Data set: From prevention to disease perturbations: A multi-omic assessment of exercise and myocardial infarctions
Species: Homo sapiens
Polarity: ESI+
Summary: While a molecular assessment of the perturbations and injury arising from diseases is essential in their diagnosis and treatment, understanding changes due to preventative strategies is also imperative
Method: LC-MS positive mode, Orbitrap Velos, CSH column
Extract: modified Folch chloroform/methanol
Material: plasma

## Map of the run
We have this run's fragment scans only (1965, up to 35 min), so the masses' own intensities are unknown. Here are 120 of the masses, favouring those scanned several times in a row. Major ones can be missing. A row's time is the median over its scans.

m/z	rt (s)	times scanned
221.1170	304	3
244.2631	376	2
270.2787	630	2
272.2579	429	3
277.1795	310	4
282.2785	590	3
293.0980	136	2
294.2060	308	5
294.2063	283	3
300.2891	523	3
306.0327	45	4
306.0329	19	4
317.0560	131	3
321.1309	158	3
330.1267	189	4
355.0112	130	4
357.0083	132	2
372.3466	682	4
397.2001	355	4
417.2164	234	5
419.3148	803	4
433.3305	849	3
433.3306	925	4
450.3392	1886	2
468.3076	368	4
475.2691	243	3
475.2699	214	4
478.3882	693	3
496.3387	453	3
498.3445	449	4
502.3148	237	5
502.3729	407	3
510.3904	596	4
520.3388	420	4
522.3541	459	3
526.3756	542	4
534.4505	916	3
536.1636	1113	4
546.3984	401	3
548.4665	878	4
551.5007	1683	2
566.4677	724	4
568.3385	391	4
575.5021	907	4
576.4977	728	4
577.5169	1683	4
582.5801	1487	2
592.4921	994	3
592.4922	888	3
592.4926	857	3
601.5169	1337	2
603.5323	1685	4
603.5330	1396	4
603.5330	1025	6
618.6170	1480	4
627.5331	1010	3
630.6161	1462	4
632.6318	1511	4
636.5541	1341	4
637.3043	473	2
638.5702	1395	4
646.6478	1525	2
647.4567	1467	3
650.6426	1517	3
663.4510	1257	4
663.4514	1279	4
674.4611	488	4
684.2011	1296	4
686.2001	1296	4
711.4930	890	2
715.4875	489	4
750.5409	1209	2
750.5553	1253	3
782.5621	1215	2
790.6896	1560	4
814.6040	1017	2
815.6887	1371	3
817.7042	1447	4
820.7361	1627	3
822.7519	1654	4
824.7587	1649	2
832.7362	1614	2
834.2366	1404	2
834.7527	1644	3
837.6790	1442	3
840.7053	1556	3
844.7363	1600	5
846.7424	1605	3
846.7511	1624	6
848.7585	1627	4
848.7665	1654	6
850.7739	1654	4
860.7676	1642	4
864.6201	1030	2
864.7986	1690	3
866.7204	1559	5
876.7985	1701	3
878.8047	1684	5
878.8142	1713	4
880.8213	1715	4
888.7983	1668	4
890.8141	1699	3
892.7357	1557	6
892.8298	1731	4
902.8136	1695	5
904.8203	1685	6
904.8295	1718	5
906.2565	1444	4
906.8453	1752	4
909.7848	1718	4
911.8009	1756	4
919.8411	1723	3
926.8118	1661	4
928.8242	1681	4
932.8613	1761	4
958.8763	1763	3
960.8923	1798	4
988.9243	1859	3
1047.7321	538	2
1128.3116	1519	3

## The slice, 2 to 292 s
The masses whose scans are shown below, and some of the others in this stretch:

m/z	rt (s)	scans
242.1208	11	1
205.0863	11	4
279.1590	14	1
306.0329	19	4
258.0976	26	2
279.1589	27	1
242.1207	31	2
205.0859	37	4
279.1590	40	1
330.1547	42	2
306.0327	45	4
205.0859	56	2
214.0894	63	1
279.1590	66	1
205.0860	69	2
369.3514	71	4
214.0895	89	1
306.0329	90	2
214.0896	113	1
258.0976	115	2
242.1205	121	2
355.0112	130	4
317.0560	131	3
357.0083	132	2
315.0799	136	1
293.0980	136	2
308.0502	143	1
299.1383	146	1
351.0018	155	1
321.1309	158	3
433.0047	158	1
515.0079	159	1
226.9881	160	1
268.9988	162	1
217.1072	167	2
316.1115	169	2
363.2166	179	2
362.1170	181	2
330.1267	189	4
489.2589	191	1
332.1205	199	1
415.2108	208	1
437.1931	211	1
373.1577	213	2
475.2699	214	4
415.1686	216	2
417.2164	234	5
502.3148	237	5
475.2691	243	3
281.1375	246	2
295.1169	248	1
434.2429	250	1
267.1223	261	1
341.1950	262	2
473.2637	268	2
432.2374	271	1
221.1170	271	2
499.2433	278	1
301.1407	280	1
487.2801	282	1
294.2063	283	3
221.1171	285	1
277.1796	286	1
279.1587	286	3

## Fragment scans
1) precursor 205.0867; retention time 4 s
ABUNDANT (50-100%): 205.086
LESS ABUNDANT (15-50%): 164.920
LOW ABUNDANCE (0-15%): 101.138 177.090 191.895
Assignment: Likely inorganic or metal-containing ion. A better scan would help confirm this.

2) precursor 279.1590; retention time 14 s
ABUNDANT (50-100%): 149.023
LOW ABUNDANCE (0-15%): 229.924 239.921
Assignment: C16H23O4+; most likely C16H22O4 as [M+H]+. No structure assigned. Class: Benzene and substituted derivatives.
Peak formulas, by exact mass:
149.023 C8H5O3+ (C8H18O lost)

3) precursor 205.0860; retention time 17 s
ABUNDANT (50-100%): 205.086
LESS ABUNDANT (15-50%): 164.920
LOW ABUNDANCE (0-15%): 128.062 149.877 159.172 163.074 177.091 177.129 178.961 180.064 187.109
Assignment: Likely inorganic or metal-containing ion.

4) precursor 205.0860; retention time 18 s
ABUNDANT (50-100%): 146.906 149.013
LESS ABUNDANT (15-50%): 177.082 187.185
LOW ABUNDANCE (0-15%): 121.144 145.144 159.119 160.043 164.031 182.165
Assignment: Best ion formula, uncertain: C12H13O3+. A better scan would help confirm this. Much of the strong signal is not assigned to this ion.

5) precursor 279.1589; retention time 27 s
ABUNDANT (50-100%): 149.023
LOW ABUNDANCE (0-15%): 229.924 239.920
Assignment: C16H23O4+; most likely C16H22O4 as [M+H]+. No structure assigned. A better scan would help confirm this.
Peak formulas, by exact mass:
149.023 C8H5O3+ (C8H18O lost)

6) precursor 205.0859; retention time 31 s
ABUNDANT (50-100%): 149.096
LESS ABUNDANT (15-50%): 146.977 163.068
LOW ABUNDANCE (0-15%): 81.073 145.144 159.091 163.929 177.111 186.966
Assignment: Best ion formula, uncertain: C12H13O3+. A better scan would help confirm this.
Peak formulas, by exact mass:
149.096 C10H13O+ (C2O2 lost)

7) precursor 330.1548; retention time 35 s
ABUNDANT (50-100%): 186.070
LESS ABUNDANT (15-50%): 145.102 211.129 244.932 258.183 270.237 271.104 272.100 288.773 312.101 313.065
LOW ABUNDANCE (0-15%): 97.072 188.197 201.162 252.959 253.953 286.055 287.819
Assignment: Best ion formula, uncertain: C16H20N5O3+. A better scan would help confirm this. Much of the strong signal is not assigned to this ion.

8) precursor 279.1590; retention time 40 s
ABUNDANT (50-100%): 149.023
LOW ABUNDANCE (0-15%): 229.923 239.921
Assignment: C16H23O4+; most likely C16H22O4 as [M+H]+. No structure assigned.
Peak formulas, by exact mass:
149.023 C8H5O3+ (C8H18O lost)

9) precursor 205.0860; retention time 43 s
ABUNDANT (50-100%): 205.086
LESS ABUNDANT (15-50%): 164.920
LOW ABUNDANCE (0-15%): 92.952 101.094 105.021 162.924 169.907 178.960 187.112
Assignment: Best ion formula, uncertain: C12H13O3+. A better scan would help confirm this.

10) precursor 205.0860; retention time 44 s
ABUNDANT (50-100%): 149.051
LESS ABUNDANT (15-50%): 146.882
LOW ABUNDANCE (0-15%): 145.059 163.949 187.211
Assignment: Likely siloxane background ion.

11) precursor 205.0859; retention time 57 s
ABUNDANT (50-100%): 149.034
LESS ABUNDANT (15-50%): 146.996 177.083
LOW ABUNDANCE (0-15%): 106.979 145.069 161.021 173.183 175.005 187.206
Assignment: Best ion formula, uncertain: C12H13O3+. A better scan would help confirm this. Much of the strong signal is not assigned to this ion.

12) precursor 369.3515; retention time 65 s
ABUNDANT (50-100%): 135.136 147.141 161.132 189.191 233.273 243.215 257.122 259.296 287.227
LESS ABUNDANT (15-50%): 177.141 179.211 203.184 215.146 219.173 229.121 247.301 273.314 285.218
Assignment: Composition C27H45+; not identified further. A better scan would help confirm this. Much of the strong signal is not assigned to this ion.

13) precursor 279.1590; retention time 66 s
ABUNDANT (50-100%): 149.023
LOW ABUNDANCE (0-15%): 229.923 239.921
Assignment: C16H23O4+; most likely C16H22O4 as [M+H]+. No structure assigned. Class: Benzene and substituted derivatives. A better scan would help confirm this.
Peak formulas, by exact mass:
149.023 C8H5O3+ (C8H18O lost)
Chance of each structure for C16H22O4 [M+H]+:
Dibutyl phthalate, CCCCOC(=O)c1ccccc1C(=O)OCCCC (29%)
Diisobutyl phthalate, CC(C)COC(=O)c1ccccc1C(=O)OCC(C)C (9%)
MEHP, CCCCC(CC)COC(=O)c1ccccc1C(=O)O (6%)
Octyl hydrogen phthalate, CCCCCCCCOC(=O)c1ccccc1C(=O)O (4%)
other (52%)

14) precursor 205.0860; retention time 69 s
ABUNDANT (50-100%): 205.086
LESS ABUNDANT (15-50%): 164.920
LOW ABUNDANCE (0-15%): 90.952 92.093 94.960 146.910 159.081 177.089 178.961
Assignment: Likely inorganic or metal-containing ion.

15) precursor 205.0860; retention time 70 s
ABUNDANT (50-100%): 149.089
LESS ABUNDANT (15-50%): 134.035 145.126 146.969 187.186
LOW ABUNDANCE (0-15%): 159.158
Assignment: Best ion formula, uncertain: C12H13O3+. A better scan would help confirm this. Much of the strong signal is not assigned to this ion.

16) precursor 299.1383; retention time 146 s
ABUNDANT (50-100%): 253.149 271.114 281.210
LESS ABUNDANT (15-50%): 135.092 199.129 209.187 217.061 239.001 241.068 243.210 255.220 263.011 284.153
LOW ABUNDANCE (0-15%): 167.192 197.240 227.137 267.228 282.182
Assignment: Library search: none. No formula scored well. By mass alone: 135.092 C8H11N2+.

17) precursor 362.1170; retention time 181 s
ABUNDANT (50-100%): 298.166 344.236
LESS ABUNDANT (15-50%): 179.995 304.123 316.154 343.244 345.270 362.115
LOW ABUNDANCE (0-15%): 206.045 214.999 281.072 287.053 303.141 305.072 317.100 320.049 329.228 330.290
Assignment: Composition C17H20N3O4S+; not identified further. A better scan would help confirm this. Much of the strong signal is not assigned to this ion.

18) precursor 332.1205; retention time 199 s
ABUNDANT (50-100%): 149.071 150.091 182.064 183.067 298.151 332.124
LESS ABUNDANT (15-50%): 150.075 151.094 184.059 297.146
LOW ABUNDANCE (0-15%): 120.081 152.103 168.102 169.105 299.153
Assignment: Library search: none. No formula scored well. By mass alone: 150.091 C9H12NO+, 120.081 C8H10N+.

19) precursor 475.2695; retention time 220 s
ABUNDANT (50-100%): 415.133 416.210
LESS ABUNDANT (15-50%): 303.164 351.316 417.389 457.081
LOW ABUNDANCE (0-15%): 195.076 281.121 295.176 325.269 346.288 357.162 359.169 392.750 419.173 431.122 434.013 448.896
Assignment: Best ion formula, uncertain: C28H35N4O3+. A better scan would help confirm this.

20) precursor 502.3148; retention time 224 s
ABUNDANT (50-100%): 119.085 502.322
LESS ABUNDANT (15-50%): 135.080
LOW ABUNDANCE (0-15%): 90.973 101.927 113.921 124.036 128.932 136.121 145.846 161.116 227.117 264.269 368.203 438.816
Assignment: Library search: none. No formula scored well. By mass alone: 135.080 C9H11O+, 119.085 C9H11+.

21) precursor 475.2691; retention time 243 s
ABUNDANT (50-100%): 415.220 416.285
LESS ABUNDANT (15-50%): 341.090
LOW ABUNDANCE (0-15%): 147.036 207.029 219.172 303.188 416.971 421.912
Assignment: Best ion formula, uncertain: C28H35N4O3+. A better scan would help confirm this. Much of the strong signal is not assigned to this ion.

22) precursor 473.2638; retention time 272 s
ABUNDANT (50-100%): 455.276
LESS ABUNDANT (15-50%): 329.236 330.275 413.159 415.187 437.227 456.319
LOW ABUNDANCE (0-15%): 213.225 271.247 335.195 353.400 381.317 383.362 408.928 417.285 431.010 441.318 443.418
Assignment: Best ion formula, uncertain: C26H37N2O6+. A better scan would help confirm this. Much of the strong signal is not assigned to this ion.

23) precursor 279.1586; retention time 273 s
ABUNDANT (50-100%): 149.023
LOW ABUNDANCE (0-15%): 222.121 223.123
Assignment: C16H23O4+; most likely C16H22O4 as [M+H]+. No structure assigned. Class: Benzene and substituted derivatives.
Peak formulas, by exact mass:
149.023 C8H5O3+ (C8H18O lost)

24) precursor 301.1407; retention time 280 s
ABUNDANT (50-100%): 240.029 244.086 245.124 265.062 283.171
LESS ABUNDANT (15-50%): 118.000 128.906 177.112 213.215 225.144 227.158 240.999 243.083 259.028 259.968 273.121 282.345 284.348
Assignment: Composition C16H22NaO4+; not identified further. This ion alone may not settle the call.

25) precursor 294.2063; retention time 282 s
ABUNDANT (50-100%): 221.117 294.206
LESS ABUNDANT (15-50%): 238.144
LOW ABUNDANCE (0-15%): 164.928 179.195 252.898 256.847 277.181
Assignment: Best ion formula, uncertain: C17H28NO3+.
Peak formulas, by exact mass:
294.206 precursor
277.181 C17H25O3+ (NH3 lost)
238.144 C13H20NO3+ (C4H8 lost)
221.117 C13H17O3+ (C4H11N lost)

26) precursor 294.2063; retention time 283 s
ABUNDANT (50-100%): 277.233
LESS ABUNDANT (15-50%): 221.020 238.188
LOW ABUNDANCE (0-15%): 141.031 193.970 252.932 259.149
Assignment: Best ion formula, uncertain: C17H28NO3+. A better scan would help confirm this. Much of the strong signal is not assigned to this ion.

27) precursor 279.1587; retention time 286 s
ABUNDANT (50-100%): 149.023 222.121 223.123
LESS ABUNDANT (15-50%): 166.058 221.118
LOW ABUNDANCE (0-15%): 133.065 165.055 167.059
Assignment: C16H23O4+; most likely C16H22O4 as [M+H]+. No structure assigned.

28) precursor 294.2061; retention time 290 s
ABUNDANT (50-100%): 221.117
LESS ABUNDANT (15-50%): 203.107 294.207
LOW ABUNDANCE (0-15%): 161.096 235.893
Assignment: Composition C17H28NO3+; not identified further. A better scan would help confirm this.
Peak formulas, by exact mass:
294.207 precursor
221.117 C13H17O3+ (C4H11N lost)
161.096 C11H13O+ (C6H15NO2 lost)

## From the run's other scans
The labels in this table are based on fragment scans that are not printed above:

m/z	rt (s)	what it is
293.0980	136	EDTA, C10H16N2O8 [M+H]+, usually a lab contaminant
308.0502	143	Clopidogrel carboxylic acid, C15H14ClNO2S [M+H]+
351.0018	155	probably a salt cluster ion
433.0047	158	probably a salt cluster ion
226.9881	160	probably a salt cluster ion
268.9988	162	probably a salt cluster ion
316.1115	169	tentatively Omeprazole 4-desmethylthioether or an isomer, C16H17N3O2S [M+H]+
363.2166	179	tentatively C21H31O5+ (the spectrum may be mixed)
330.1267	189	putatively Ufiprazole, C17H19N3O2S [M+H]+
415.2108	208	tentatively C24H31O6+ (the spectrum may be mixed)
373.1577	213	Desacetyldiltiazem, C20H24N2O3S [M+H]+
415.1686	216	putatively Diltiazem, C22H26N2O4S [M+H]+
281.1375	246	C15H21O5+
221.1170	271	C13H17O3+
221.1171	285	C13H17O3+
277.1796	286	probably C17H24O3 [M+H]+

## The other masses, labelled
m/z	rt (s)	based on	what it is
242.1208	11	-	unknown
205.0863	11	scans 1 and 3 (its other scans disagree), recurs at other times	probably an inorganic or metal-containing ion (perhaps background, or a peak's tail)
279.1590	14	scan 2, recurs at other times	probably C16H22O4 [M+H]+ (perhaps background, or a peak's tail)
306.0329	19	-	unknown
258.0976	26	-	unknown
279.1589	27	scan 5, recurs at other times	probably C16H22O4 [M+H]+ (perhaps background, or a peak's tail)
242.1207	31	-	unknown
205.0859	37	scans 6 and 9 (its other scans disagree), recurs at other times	tentatively C12H13O3+ (perhaps background, or a peak's tail)
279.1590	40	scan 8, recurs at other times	probably C16H22O4 [M+H]+ (perhaps background, or a peak's tail)
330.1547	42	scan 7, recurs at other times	tentatively C16H20N5O3+ (the spectrum may be mixed) (perhaps background, or a peak's tail)
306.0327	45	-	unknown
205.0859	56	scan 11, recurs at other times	tentatively C12H13O3+ (the spectrum may be mixed) (perhaps background, or a peak's tail)
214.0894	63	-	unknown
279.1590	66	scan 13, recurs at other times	probably C16H22O4 [M+H]+ (perhaps background, or a peak's tail)
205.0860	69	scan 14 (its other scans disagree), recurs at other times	probably an inorganic or metal-containing ion (perhaps background, or a peak's tail)
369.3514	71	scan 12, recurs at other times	probably C27H45+ (the spectrum may be mixed) (perhaps background, or a peak's tail)
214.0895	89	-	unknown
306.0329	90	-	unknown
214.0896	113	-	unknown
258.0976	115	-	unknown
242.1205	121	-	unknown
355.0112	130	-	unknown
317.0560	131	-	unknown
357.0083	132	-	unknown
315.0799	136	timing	probably [M+Na]+ of the molecule that gives 293.0980 (EDTA), usually a lab contaminant
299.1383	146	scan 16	unknown
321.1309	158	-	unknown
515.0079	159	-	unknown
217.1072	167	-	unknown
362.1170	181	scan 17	probably C17H20N3O4S+ (the spectrum may be mixed)
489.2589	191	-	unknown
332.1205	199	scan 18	unknown
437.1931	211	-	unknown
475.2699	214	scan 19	tentatively C28H35N4O3+
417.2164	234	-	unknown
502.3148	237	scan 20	unknown
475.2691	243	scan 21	tentatively C28H35N4O3+ (the spectrum may be mixed)
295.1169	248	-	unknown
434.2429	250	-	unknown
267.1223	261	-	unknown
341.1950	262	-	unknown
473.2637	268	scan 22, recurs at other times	tentatively C26H37N2O6+ (the spectrum may be mixed) (perhaps background, or a peak's tail)
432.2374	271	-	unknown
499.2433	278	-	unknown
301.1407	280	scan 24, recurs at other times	probably C16H22NaO4+ (perhaps background, or a peak's tail)
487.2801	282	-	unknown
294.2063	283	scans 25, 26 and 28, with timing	probably [M+NH4]+ of the molecule that gives 277.1796 (C17H24O3)
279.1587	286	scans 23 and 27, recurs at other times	probably C16H22O4 [M+H]+ (perhaps background, or a peak's tail)

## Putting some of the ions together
- At 136 s, 2 masses probably come from one molecule, EDTA (C10H16N2O8), usually a lab contaminant: 293.0980 [M+H]+ and 315.0799 [M+Na]+.
- At 286 s, 2 masses probably come from one molecule, C17H24O3: 277.1796 [M+H]+ and 294.2063 [M+NH4]+.